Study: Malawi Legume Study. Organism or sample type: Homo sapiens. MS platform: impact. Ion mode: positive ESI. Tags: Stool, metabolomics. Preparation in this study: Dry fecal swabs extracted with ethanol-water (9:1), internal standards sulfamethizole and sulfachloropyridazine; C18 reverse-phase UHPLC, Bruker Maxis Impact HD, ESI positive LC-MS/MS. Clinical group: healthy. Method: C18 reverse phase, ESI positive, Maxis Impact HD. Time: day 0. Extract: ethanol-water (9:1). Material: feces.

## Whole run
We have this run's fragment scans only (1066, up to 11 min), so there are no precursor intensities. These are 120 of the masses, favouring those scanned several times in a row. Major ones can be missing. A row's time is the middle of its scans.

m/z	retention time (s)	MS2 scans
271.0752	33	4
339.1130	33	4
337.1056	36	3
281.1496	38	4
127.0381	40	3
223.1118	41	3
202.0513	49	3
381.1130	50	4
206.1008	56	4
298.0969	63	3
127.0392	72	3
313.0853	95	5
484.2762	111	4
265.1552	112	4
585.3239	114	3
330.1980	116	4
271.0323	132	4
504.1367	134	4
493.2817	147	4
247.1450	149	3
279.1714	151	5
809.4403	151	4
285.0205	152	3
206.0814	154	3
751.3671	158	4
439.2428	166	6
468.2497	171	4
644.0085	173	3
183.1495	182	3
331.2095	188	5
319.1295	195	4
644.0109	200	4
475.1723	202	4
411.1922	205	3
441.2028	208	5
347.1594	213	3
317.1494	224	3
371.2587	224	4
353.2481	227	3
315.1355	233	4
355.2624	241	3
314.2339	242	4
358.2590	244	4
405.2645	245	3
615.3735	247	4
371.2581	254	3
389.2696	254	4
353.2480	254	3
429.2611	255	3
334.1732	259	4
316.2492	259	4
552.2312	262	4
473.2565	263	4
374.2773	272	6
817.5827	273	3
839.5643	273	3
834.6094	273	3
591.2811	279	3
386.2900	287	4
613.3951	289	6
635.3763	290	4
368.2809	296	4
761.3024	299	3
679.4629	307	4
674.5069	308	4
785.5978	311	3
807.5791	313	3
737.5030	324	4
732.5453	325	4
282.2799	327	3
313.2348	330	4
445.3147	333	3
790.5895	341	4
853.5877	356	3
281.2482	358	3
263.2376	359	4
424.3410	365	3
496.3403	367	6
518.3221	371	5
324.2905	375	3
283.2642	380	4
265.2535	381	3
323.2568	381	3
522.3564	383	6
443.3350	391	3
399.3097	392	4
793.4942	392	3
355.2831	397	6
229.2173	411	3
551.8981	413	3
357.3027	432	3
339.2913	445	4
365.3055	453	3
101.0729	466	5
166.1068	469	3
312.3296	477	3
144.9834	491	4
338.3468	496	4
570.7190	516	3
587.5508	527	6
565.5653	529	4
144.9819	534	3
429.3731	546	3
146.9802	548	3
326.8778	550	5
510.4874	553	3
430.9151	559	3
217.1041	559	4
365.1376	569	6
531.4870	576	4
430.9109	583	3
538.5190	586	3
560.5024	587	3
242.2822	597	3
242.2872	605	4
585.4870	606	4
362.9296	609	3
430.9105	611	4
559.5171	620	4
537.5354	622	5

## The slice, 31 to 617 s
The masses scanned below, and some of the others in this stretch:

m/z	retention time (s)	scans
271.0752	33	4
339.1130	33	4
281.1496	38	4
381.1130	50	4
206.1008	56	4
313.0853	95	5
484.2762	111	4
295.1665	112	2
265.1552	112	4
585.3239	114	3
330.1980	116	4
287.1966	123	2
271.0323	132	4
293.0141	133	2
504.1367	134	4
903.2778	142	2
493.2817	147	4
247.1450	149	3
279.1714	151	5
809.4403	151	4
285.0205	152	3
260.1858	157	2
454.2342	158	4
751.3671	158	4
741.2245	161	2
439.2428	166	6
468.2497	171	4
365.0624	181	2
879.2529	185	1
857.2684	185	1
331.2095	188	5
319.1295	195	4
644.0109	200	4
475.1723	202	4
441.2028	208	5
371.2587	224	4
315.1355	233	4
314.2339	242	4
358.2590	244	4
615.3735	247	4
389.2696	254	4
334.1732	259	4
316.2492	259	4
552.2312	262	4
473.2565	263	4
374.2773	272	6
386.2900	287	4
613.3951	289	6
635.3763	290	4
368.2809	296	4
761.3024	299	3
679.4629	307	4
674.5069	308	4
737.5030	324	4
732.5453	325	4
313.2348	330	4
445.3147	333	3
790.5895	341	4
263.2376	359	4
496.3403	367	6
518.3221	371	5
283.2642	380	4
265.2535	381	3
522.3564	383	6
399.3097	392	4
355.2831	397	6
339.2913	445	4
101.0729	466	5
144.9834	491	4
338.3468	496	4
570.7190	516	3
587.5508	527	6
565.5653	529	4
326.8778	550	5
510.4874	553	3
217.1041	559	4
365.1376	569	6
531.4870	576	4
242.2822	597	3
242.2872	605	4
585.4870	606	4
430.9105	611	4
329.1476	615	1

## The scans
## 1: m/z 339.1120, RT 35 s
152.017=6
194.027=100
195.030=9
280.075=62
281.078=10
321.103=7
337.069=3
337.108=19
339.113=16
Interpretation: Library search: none. Candidate ion formulas, none certain: C14H19N4O4S+, score 0.48.

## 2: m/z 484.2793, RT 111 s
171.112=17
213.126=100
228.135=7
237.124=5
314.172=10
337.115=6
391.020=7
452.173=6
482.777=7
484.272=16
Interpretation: C22H38N5O7+; most likely C22H37N5O7 as [M+H]+. No structure assigned. This scan alone may not settle the call. Confidence 0.84.
Peak formulas, by exact mass: m/z 484.272 C22H38N5O7+ (precursor); m/z 314.172 C14H24N3O5+; m/z 237.124 C12H17N2O3+; m/z 228.135 C10H18N3O3+

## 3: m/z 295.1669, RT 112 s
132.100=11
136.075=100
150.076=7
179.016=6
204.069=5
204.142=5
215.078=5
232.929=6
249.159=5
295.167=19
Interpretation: Tentatively H-Tyr-Leu-OH, CC(C)CC(NC(=O)C(N)Cc1ccc(O)cc1)C(=O)O or a related isomer (C15H22N2O4, [M+H]+). Confidence 0.56. Likely class: Carboxylic acids and derivatives.
Peak formulas, by exact mass: m/z 295.167 C15H23N2O4+ (precursor); m/z 249.159 C14H21N2O2+ loss of CH2O2; m/z 150.076 C5H12NO4+; m/z 136.075 C8H10NO+

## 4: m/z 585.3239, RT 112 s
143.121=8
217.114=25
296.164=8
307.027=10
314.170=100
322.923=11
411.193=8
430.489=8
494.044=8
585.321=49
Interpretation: C26H45N6O9+; most likely C26H44N6O9 as [M+H]+. No structure assigned. Confidence 0.91. Likely class: Polypeptides. This scan alone may not settle the call.
Peak formulas, by exact mass: m/z 585.321 C26H45N6O9+ (precursor); m/z 411.193 C23H27N2O5+; m/z 314.170 C14H24N3O5+; m/z 296.164 C19H22NO2+
Structure candidates for C26H44N6O9 [M+H]+, most likely first: CC(N)C(=O)NC(C(=O)NC(C(=O)N1CCCC1C(=O)N1CCCC1C(=O)NC(C(=O)O)C(C)O)C(C)O)C(C)C (in silico), p=0.14; not listed, p=0.86

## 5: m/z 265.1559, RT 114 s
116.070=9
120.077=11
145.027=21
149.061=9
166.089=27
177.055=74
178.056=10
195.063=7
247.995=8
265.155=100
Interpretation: C14H21N2O3+; most likely C14H20N2O3 as [M+H]+. No structure assigned. Confidence 0.78.
Peak formulas, by exact mass: m/z 265.155 C14H21N2O3+ (precursor); m/z 177.055 C10H9O3+ loss of C4H12N2; m/z 145.027 C9H5O2+; m/z 116.070 C5H10NO2+
Structure candidates for C14H20N2O3 [M+H]+, most likely first: Feruloylputrescine, COc1cc(C=CC(=O)NCCCCN)ccc1O, p=0.34; COc1ccc(C=CC(=O)NCCCCN)cc1O, p=0.10; not listed, p=0.56

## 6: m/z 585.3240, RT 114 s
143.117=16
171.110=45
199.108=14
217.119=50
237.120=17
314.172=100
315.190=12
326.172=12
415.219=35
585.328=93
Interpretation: C26H45N6O9+; most likely C26H44N6O9 as [M+H]+. No structure assigned. Confidence 0.91. Likely class: Polypeptides. This scan alone may not settle the call.
Peak formulas, by exact mass: m/z 585.328 C26H45N6O9+ (precursor); m/z 415.219 C18H31N4O7+; m/z 326.172 C15H24N3O5+; m/z 314.172 C14H24N3O5+; m/z 237.120 C7H17N4O5+; m/z 199.108 C9H15N2O3+; m/z 143.117 C7H15N2O+
Structure candidates for C26H44N6O9 [M+H]+, most likely first: CC(N)C(=O)NC(C(=O)NC(C(=O)N1CCCC1C(=O)N1CCCC1C(=O)NC(C(=O)O)C(C)O)C(C)O)C(C)C (in silico), p=0.14; not listed, p=0.86

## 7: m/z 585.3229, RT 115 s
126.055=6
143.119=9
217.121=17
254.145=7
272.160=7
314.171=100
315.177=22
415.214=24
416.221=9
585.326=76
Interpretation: C26H45N6O9+; most likely C26H44N6O9 as [M+H]+. No structure assigned. Confidence 0.91. Likely class: Polypeptides.
Peak formulas, by exact mass: m/z 585.326 C26H45N6O9+ (precursor); m/z 314.171 C14H24N3O5+; m/z 272.160 C12H22N3O4+; m/z 254.145 C7H20N5O5+; m/z 143.119 C7H15N2O+; m/z 126.055 C6H8NO2+
Structure candidates for C26H44N6O9 [M+H]+, most likely first: CC(N)C(=O)NC(C(=O)NC(C(=O)N1CCCC1C(=O)N1CCCC1C(=O)NC(C(=O)O)C(C)O)C(C)O)C(C)C (in silico), p=0.15; not listed, p=0.85

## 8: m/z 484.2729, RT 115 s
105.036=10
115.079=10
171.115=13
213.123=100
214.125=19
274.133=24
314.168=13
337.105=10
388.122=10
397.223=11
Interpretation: Best ion formula, uncertain: C22H38N5O7+. This scan alone may not settle the call. Confidence 0.61.
Peak formulas, by exact mass: m/z 314.168 C9H24N5O7+; m/z 213.123 C10H17N2O3+

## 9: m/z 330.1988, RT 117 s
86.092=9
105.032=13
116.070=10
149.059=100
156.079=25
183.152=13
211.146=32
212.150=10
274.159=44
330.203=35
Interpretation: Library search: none. No formula scored well. Fragments with one fitting formula: 116.070 C5H10NO2+.

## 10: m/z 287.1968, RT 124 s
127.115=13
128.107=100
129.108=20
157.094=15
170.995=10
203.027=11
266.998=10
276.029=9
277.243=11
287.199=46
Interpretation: C14H27N2O4+; most likely C14H26N2O4 as [M+H]+. No structure assigned. Confidence 0.92. Likely class: Carboxylic acids and derivatives. This scan alone may not settle the call.
Peak formulas, by exact mass: m/z 287.199 C14H27N2O4+ (precursor); m/z 128.107 C7H14NO+

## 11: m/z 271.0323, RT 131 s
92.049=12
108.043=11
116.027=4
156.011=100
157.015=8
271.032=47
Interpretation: Level 2: sulfamethizole | C9H10N4O2S2 | [M+H]+ | c1(S(=O)(=O)Nc2nnc(C)s2)ccc(N)cc1. Belongs to Benzenoids > Benzene and substituted derivatives.
Peak formulas, by exact mass: m/z 271.032 C9H11N4O2S2+ (precursor); m/z 156.011 C6H6NO2S+ (piece *S(=O)(=O)c1ccc(N)cc1); m/z 116.027 C3H6N3S+; m/z 92.049 C6H6N+ (piece *c1ccc(N)cc1)

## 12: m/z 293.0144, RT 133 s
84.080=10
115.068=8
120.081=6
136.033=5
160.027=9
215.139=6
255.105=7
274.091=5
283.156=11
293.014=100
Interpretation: Appears at about the same time as scan 11, and together they fit one molecule, C9H10N4O2S2, as [M+H]+ there and [M+Na]+ here. So this ion is probably C9H10N4NaO2S2+.

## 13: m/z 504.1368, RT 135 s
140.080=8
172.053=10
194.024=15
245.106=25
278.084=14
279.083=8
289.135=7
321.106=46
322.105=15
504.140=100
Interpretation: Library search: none. No formula scored well.

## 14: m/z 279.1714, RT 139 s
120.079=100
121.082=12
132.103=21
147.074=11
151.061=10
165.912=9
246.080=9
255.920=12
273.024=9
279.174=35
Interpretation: C15H23N2O3+; most likely C15H22N2O3 as [M+H]+. No structure assigned. Confidence 0.82. Likely class: Carboxylic acids and derivatives.
Peak formulas, by exact mass: m/z 279.174 C15H23N2O3+ (precursor); m/z 132.103 C6H14NO2+

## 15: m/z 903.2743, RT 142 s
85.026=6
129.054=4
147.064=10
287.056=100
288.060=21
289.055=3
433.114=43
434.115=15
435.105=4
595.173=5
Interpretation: C39H51O24+; most likely C39H50O24 as [M+H]+. No structure assigned. Confidence 0.97. Likely class: Flavonoids.
Peak formulas, by exact mass: m/z 595.173 C20H35O20+; m/z 433.114 C21H21O10+; m/z 287.056 C15H11O6+; m/z 129.054 C6H9O3+
Structure candidates for C39H50O24 [M+H]+, most likely first: CC1OC(Oc2c(-c3ccc(O)cc3)oc3cc(OC4OC(C)C(O)C(O)C4OC4OC(CO)C(O)C(O)C4OC4OC(CO)C(O)C(O)C4O)cc(O)c3c2=O)C(O)C(O)C1O, p=0.14; CC1OC(OCC2OC(Oc3c(-c4ccc(O)cc4)oc4cc(OC5OC(C)C(O)C(O)C5O)cc(O)c4c3=O)C(OC3OC(CO)C(O)C(O)C3O)C(O)C2O)C(O)C(O)C1O, p=0.08; CC1OC(Oc2cc(O)c3c(=O)c(OC4OC(CO)C(O)C(O)C4OC4OC(C)C(O)C(OC5OC(CO)C(O)C(O)C5O)C4O)c(-c4ccc(O)cc4)oc3c2)C(O)C(O)C1O (in silico), p=0.07; not listed, p=0.71

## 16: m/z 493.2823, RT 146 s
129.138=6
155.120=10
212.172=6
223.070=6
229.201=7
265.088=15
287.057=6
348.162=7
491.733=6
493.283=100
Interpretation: Ion formula C28H37N4O4+; adduct and structure open. This scan alone may not settle the call.

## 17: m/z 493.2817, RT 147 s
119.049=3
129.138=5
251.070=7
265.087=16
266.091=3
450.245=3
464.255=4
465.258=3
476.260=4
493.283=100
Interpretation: Tentatively O=C1C2c3cc(ccc3OC2c2ccc(O)cc2)C2CC(O)=NCCCN1CCCCNCCCN2 or a related isomer (C28H36N4O4, [M+H]+). This scan alone may not settle the call. Confidence 0.51.
Peak formulas, by exact mass: m/z 493.283 C28H37N4O4+ (precursor); m/z 464.255 C27H34N3O4+ loss of CH3N; m/z 265.087 C17H13O3+; m/z 251.070 C16H11O3+; m/z 129.138 C7H17N2+; m/z 119.049 C8H7O+
Structure candidates for C28H36N4O4 [M+H]+, most likely first: O=C1C2c3cc(ccc3OC2c2ccc(O)cc2)C2CC(O)=NCCCN1CCCCNCCCN2, p=0.38; O=C1CC2NCCCNCCCCN(CCCN1)C(=O)C1c3c(cccc32)OC1c1ccc(O)cc1, p=0.11; O=C1CC2NCCCNCCCCN(CCCN1)C(=O)C=Cc1ccc(O)c(c1)Oc1ccc2cc1, p=0.05; not listed, p=0.46

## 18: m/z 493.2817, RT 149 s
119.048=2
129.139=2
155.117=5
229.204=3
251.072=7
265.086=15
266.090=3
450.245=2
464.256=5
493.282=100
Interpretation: Tentatively O=C1C2c3cc(ccc3OC2c2ccc(O)cc2)C2CC(O)=NCCCN1CCCCNCCCN2 or a related isomer (C28H36N4O4, [M+H]+). Confidence 0.51.
Peak formulas, by exact mass: m/z 493.282 C28H37N4O4+ (precursor); m/z 464.256 C27H34N3O4+ loss of CH3N; m/z 265.086 C17H13O3+; m/z 251.072 C16H11O3+; m/z 155.117 C8H15N2O+; m/z 129.139 C7H17N2+
Structure candidates for C28H36N4O4 [M+H]+, most likely first: O=C1C2c3cc(ccc3OC2c2ccc(O)cc2)C2CC(O)=NCCCN1CCCCNCCCN2, p=0.35; O=C1CC2NCCCNCCCCN(CCCN1)C(=O)C=Cc1ccc(O)c(c1)Oc1ccc2cc1, p=0.12; O=C1CC2NCCCNCCCCN(CCCN1)C(=O)C1c3c(cccc32)OC1c1ccc(O)cc1, p=0.11; O=C1CC2NCCCCNCCCN(CCCN1)C(=O)C1c3cc2ccc3OC1c1ccc(O)cc1, p=0.06; not listed, p=0.36

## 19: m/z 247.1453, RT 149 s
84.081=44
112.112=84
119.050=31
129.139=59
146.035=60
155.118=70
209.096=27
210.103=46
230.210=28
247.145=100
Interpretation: Best ion formula, uncertain: C14H19N2O2+. This scan alone may not settle the call.

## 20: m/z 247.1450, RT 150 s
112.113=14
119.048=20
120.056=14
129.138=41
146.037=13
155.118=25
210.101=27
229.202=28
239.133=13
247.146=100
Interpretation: Best ion formula, uncertain: C14H19N2O2+. This scan alone may not settle the call.

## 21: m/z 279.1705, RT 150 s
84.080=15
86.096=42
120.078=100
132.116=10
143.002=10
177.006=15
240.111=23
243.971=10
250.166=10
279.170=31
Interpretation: C15H23N2O3+; most likely C15H22N2O3 as [M+H]+. No structure assigned. Confidence 0.82. Likely class: Carboxylic acids and derivatives.
Peak formulas, by exact mass: m/z 279.170 C15H23N2O3+ (precursor); m/z 86.096 C5H12N+; m/z 84.080 C5H10N+
Structure candidates for C15H22N2O3 [M+H]+, most likely first: H-Leu-Phe-OH, CC(C)CC(N)C(=O)NC(Cc1ccccc1)C(=O)O, p=0.15; 2-(2-aminohexanoylamino)-3-phenylpropanoic acid, CCCCC(N)C(=O)NC(Cc1ccccc1)C(=O)O, p=0.03; not listed, p=0.82

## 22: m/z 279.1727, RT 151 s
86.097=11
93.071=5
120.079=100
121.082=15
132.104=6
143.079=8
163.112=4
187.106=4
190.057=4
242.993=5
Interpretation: Tentatively H-Leu-Phe-OH, CC(C)CC(N)C(=O)NC(Cc1ccccc1)C(=O)O or a related isomer (C15H22N2O3, [M+H]+). Confidence 0.54. Likely class: Carboxylic acids and derivatives. This scan alone may not settle the call.
Peak formulas, by exact mass: m/z 163.112 C11H15O+; m/z 93.071 C7H9+; m/z 86.097 C5H12N+
Structure candidates for C15H22N2O3 [M+H]+, most likely first: H-Leu-Phe-OH, CC(C)CC(N)C(=O)NC(Cc1ccccc1)C(=O)O, p=0.20; H-Ile-Phe, CCC(C)C(N)C(=O)NC(Cc1ccccc1)C(=O)O, p=0.05; not listed, p=0.75

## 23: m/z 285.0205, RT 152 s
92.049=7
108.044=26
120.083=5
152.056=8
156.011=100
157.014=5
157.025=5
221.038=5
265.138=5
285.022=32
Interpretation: Tentatively Sulfachloropyridazine, Nc1ccc(S(=O)(=O)Nc2ccc(Cl)nn2)cc1 (C10H9ClN4O2S, [M+H]+). Confidence 0.56. Likely class: Benzene and substituted derivatives.
Peak formulas, by exact mass: m/z 285.022 C10H10ClN4O2S+ (precursor); m/z 221.038 C10H9N2O2S+ loss of HClN2; m/z 156.011 C6H6NO2S+; m/z 108.044 C6H6NO+; m/z 92.049 C6H6N+
Structure candidates for C10H9ClN4O2S [M+H]+, most likely first: Sulfachloropyridazine, Nc1ccc(S(=O)(=O)Nc2ccc(Cl)nn2)cc1, p=0.56; Sulfaclozine, Nc1ccc(S(=O)(=O)Nc2cncc(Cl)n2)cc1, p=0.37; not listed, p=0.07

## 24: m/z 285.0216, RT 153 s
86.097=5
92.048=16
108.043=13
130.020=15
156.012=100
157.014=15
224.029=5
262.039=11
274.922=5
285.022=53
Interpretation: Tentatively Sulfachloropyridazine, Nc1ccc(S(=O)(=O)Nc2ccc(Cl)nn2)cc1 (C10H9ClN4O2S, [M+H]+). Confidence 0.52. Likely class: Benzene and substituted derivatives. This scan alone may not settle the call.
Peak formulas, by exact mass: m/z 285.022 C10H10ClN4O2S+ (precursor); m/z 156.012 C6H6NO2S+; m/z 108.043 C6H6NO+
Structure candidates for C10H9ClN4O2S [M+H]+, most likely first: Sulfachloropyridazine, Nc1ccc(S(=O)(=O)Nc2ccc(Cl)nn2)cc1, p=0.52; Sulfaclozine, Nc1ccc(S(=O)(=O)Nc2cncc(Cl)n2)cc1, p=0.33; not listed, p=0.15

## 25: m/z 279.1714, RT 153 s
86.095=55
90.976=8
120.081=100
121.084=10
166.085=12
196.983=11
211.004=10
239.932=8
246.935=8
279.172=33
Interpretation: Tentatively H-Leu-Phe-OH, CC(C)CC(N)C(=O)NC(Cc1ccccc1)C(=O)O or a related isomer (C15H22N2O3, [M+H]+). Confidence 0.58. Likely class: Carboxylic acids and derivatives.
Peak formulas, by exact mass: m/z 279.172 C15H23N2O3+ (precursor); m/z 166.085 C9H12NO2+; m/z 120.081 C8H10N+; m/z 86.095 C5H12N+
Structure candidates for C15H22N2O3 [M+H]+, most likely first: H-Leu-Phe-OH, CC(C)CC(N)C(=O)NC(Cc1ccccc1)C(=O)O, p=0.23; H-Ile-Phe, CCC(C)C(N)C(=O)NC(Cc1ccccc1)C(=O)O, p=0.05; not listed, p=0.72

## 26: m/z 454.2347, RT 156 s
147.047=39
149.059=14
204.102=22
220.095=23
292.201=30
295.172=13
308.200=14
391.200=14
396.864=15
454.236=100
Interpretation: Best ion formula, uncertain: C25H32N3O5+.

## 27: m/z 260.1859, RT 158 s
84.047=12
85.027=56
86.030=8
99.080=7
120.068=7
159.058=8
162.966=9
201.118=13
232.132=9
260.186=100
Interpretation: Ion formula C13H26NO4+; adduct and structure open.

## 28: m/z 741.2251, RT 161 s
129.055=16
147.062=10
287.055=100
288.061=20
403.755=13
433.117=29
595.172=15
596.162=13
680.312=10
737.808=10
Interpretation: C33H41O19+; most likely C33H40O19 as [M+H]+. No structure assigned. Confidence 0.82.
Peak formulas, by exact mass: m/z 433.117 C14H25O15+; m/z 287.055 C15H11O6+; m/z 129.055 C6H9O3+
Structure candidates for C33H40O19 [M+H]+, most likely first: CC1OC(Oc2c(-c3ccc(O)cc3)oc3cc(OC4OC(CO)C(O)C(O)C4OC4OC(C)C(O)C(O)C4O)cc(O)c3c2=O)C(O)C(O)C1O, p=0.22; CC1OC(OCC2OC(Oc3c(-c4ccc(OC5OC(C)C(O)C(O)C5O)cc4)oc4cc(O)cc(O)c4c3=O)C(O)C(O)C2O)C(O)C(O)C1O, p=0.04; not listed, p=0.74

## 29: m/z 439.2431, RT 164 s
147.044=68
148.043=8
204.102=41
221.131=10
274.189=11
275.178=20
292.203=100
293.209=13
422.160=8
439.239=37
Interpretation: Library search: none. Candidate ion formulas, none certain: C22H35N2O7+, score 0.11.

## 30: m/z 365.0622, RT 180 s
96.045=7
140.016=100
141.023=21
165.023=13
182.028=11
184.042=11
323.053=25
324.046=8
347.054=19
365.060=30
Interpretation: C16H17N2O4S2+; most likely C16H16N2O4S2 as [M+H]+. No structure assigned. Confidence 0.92. Likely class: Benzene and substituted derivatives.
Peak formulas, by exact mass: m/z 365.060 C16H17N2O4S2+ (precursor); m/z 347.054 C16H15N2O3S2+ loss of H2O; m/z 323.053 C14H15N2O3S2+ loss of C2H2O; m/z 184.042 C8H10NO2S+; m/z 182.028 C8H8NO2S+; m/z 140.016 C6H6NOS+; m/z 96.045 C5H6NO+

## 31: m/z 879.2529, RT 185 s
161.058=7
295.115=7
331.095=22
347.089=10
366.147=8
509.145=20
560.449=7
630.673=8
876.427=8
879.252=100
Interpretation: Best ion formula, uncertain: C38H48NaO22+. Confidence 0.75.
Peak formulas, by exact mass: m/z 879.252 C38H48NaO22+ (precursor); m/z 295.115 C13H20NaO6+; m/z 161.058 C8H10NaO2+

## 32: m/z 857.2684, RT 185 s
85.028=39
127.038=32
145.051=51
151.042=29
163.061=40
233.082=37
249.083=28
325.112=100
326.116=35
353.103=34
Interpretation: Best ion formula, uncertain: C38H49O22+. Confidence 0.55.
Peak formulas, by exact mass: m/z 353.103 C20H17O6+; m/z 325.112 C12H21O10+; m/z 233.082 C13H13O4+; m/z 163.061 C6H11O5+; m/z 127.038 C6H7O3+; m/z 85.028 C4H5O2+
Structure candidates for C38H48O22 [M+H]+, most likely first: OCC1OC(OCC2OC(Oc3cc4c(cc3C3OCC5C(c6ccc7c(c6)OCO7)OCC35)OCO4)C(OC3OC(CO)C(O)C(O)C3O)C(O)C2O)C(O)C(O)C1O, p=0.22; OCC1OC(OCC2OC(Oc3cc(C4OCC5C(c6ccc7c(c6)OCO7)OCC45)cc4c3OCO4)C(OC3OC(CO)C(O)C(O)C3O)C(O)C2O)C(O)C(O)C1O, p=0.05; not listed, p=0.73

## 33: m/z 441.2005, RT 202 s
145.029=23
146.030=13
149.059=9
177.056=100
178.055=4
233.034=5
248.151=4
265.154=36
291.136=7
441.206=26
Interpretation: C24H29N2O6+; most likely C24H28N2O6 as [M+H]+. No structure assigned. Confidence 0.92. Likely class: Cinnamic acids and derivatives.
Peak formulas, by exact mass: m/z 441.206 C24H29N2O6+ (precursor); m/z 265.154 C14H21N2O3+; m/z 177.056 C10H9O3+; m/z 149.059 C9H9O2+; m/z 145.029 C9H5O2+

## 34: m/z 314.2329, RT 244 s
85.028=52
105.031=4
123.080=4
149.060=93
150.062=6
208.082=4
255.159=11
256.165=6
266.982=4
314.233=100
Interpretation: Ion formula C17H32NO4+; adduct and structure open. Confidence 0.96. Likely class: Fatty Acyls.
Peak formulas, by exact mass: m/z 314.233 C17H32NO4+ (precursor); m/z 255.159 C14H23O4+ loss of C3H9N; m/z 149.060 C9H9O2+; m/z 123.080 C8H11O+; m/z 85.028 C4H5O2+

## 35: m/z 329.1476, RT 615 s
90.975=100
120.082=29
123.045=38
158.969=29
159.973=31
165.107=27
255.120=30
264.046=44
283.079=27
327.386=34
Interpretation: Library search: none. No formula scored well. Fragments with one fitting formula: 123.045 C7H7O2+, 120.082 C8H10N+. Commonly read as 120.082 (phenylalanine immonium), though other structures fit.

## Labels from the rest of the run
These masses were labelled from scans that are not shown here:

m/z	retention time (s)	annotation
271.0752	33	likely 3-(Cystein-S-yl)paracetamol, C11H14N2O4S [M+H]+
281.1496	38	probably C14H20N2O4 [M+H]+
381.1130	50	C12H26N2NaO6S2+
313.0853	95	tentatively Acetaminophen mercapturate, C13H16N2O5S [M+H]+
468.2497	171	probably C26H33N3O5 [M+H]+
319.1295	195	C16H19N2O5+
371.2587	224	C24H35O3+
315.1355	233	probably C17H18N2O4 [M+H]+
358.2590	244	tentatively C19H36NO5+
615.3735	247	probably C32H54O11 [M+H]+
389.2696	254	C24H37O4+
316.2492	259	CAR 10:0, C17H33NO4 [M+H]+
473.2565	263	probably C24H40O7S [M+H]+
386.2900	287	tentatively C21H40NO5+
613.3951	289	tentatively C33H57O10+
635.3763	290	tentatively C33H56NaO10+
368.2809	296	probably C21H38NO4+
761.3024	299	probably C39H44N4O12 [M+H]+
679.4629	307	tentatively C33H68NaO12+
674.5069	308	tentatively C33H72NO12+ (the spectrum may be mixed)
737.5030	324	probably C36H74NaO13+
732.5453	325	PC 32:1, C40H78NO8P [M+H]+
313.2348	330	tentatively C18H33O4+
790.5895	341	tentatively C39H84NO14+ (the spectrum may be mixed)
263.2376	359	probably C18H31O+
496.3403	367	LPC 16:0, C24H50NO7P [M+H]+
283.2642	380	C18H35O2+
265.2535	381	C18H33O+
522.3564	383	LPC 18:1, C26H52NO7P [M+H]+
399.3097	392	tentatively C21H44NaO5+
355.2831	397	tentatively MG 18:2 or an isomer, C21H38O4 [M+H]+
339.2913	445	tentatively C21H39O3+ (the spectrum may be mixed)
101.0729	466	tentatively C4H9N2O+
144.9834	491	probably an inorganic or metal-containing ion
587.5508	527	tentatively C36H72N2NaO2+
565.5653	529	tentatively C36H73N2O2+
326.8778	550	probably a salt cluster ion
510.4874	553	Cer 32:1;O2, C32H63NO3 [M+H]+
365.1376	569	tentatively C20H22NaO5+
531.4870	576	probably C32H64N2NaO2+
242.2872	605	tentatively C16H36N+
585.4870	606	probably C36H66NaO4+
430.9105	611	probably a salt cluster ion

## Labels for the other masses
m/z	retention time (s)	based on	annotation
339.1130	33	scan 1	unlabelled
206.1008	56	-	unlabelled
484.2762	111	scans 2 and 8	probably C22H37N5O7 [M+H]+
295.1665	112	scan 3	tentatively H-Tyr-Leu-OH or an isomer, C15H22N2O4 [M+H]+
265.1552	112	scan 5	probably C14H20N2O3 [M+H]+
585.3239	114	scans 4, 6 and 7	probably C26H44N6O9 [M+H]+
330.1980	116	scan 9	unlabelled
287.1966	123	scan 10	probably C14H26N2O4 [M+H]+
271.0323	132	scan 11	putatively sulfamethizole, C9H10N4O2S2 [M+H]+, often an added standard
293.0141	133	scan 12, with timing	probably [M+Na]+ of the molecule that gives 271.0323 (putatively sulfamethizole), often an added standard
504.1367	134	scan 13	unlabelled
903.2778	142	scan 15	probably C39H50O24 [M+H]+
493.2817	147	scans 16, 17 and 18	tentatively O=C1C2c3cc(ccc3OC2c2ccc(O)cc2)C2CC(O)=NCCCN1CCCCNCCCN2 or an isomer, C28H36N4O4 [M+H]+
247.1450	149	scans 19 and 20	tentatively C14H19N2O2+
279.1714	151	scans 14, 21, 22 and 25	tentatively H-Leu-Phe-OH or an isomer, C15H22N2O3 [M+H]+
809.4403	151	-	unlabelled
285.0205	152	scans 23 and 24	tentatively Sulfachloropyridazine, C10H9ClN4O2S [M+H]+, often an added standard
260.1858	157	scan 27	probably C13H26NO4+
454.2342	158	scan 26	tentatively C25H32N3O5+
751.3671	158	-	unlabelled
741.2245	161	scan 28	probably C33H40O19 [M+H]+
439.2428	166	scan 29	unlabelled
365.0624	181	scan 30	probably C16H16N2O4S2 [M+H]+
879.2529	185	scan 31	tentatively C38H48NaO22+
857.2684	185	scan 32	tentatively C38H49O22+
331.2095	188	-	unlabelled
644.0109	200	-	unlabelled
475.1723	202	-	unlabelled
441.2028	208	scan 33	probably C24H28N2O6 [M+H]+
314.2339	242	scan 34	C17H32NO4+
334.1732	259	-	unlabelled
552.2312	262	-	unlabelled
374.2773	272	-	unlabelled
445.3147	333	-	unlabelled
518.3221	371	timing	probably [M+Na]+ of the molecule that gives 496.3403 (LPC 16:0)
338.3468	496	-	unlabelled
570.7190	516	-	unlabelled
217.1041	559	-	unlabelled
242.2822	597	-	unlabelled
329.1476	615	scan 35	unlabelled

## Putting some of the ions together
- At 132 s, 2 masses probably come from one molecule, putatively sulfamethizole (C9H10N4O2S2), often an added standard: 271.0323 [M+H]+ and 293.0141 [M+Na]+.
- At 367 s, 2 masses probably come from one molecule, LPC 16:0 (C24H50NO7P): 496.3403 [M+H]+ and 518.3221 [M+Na]+.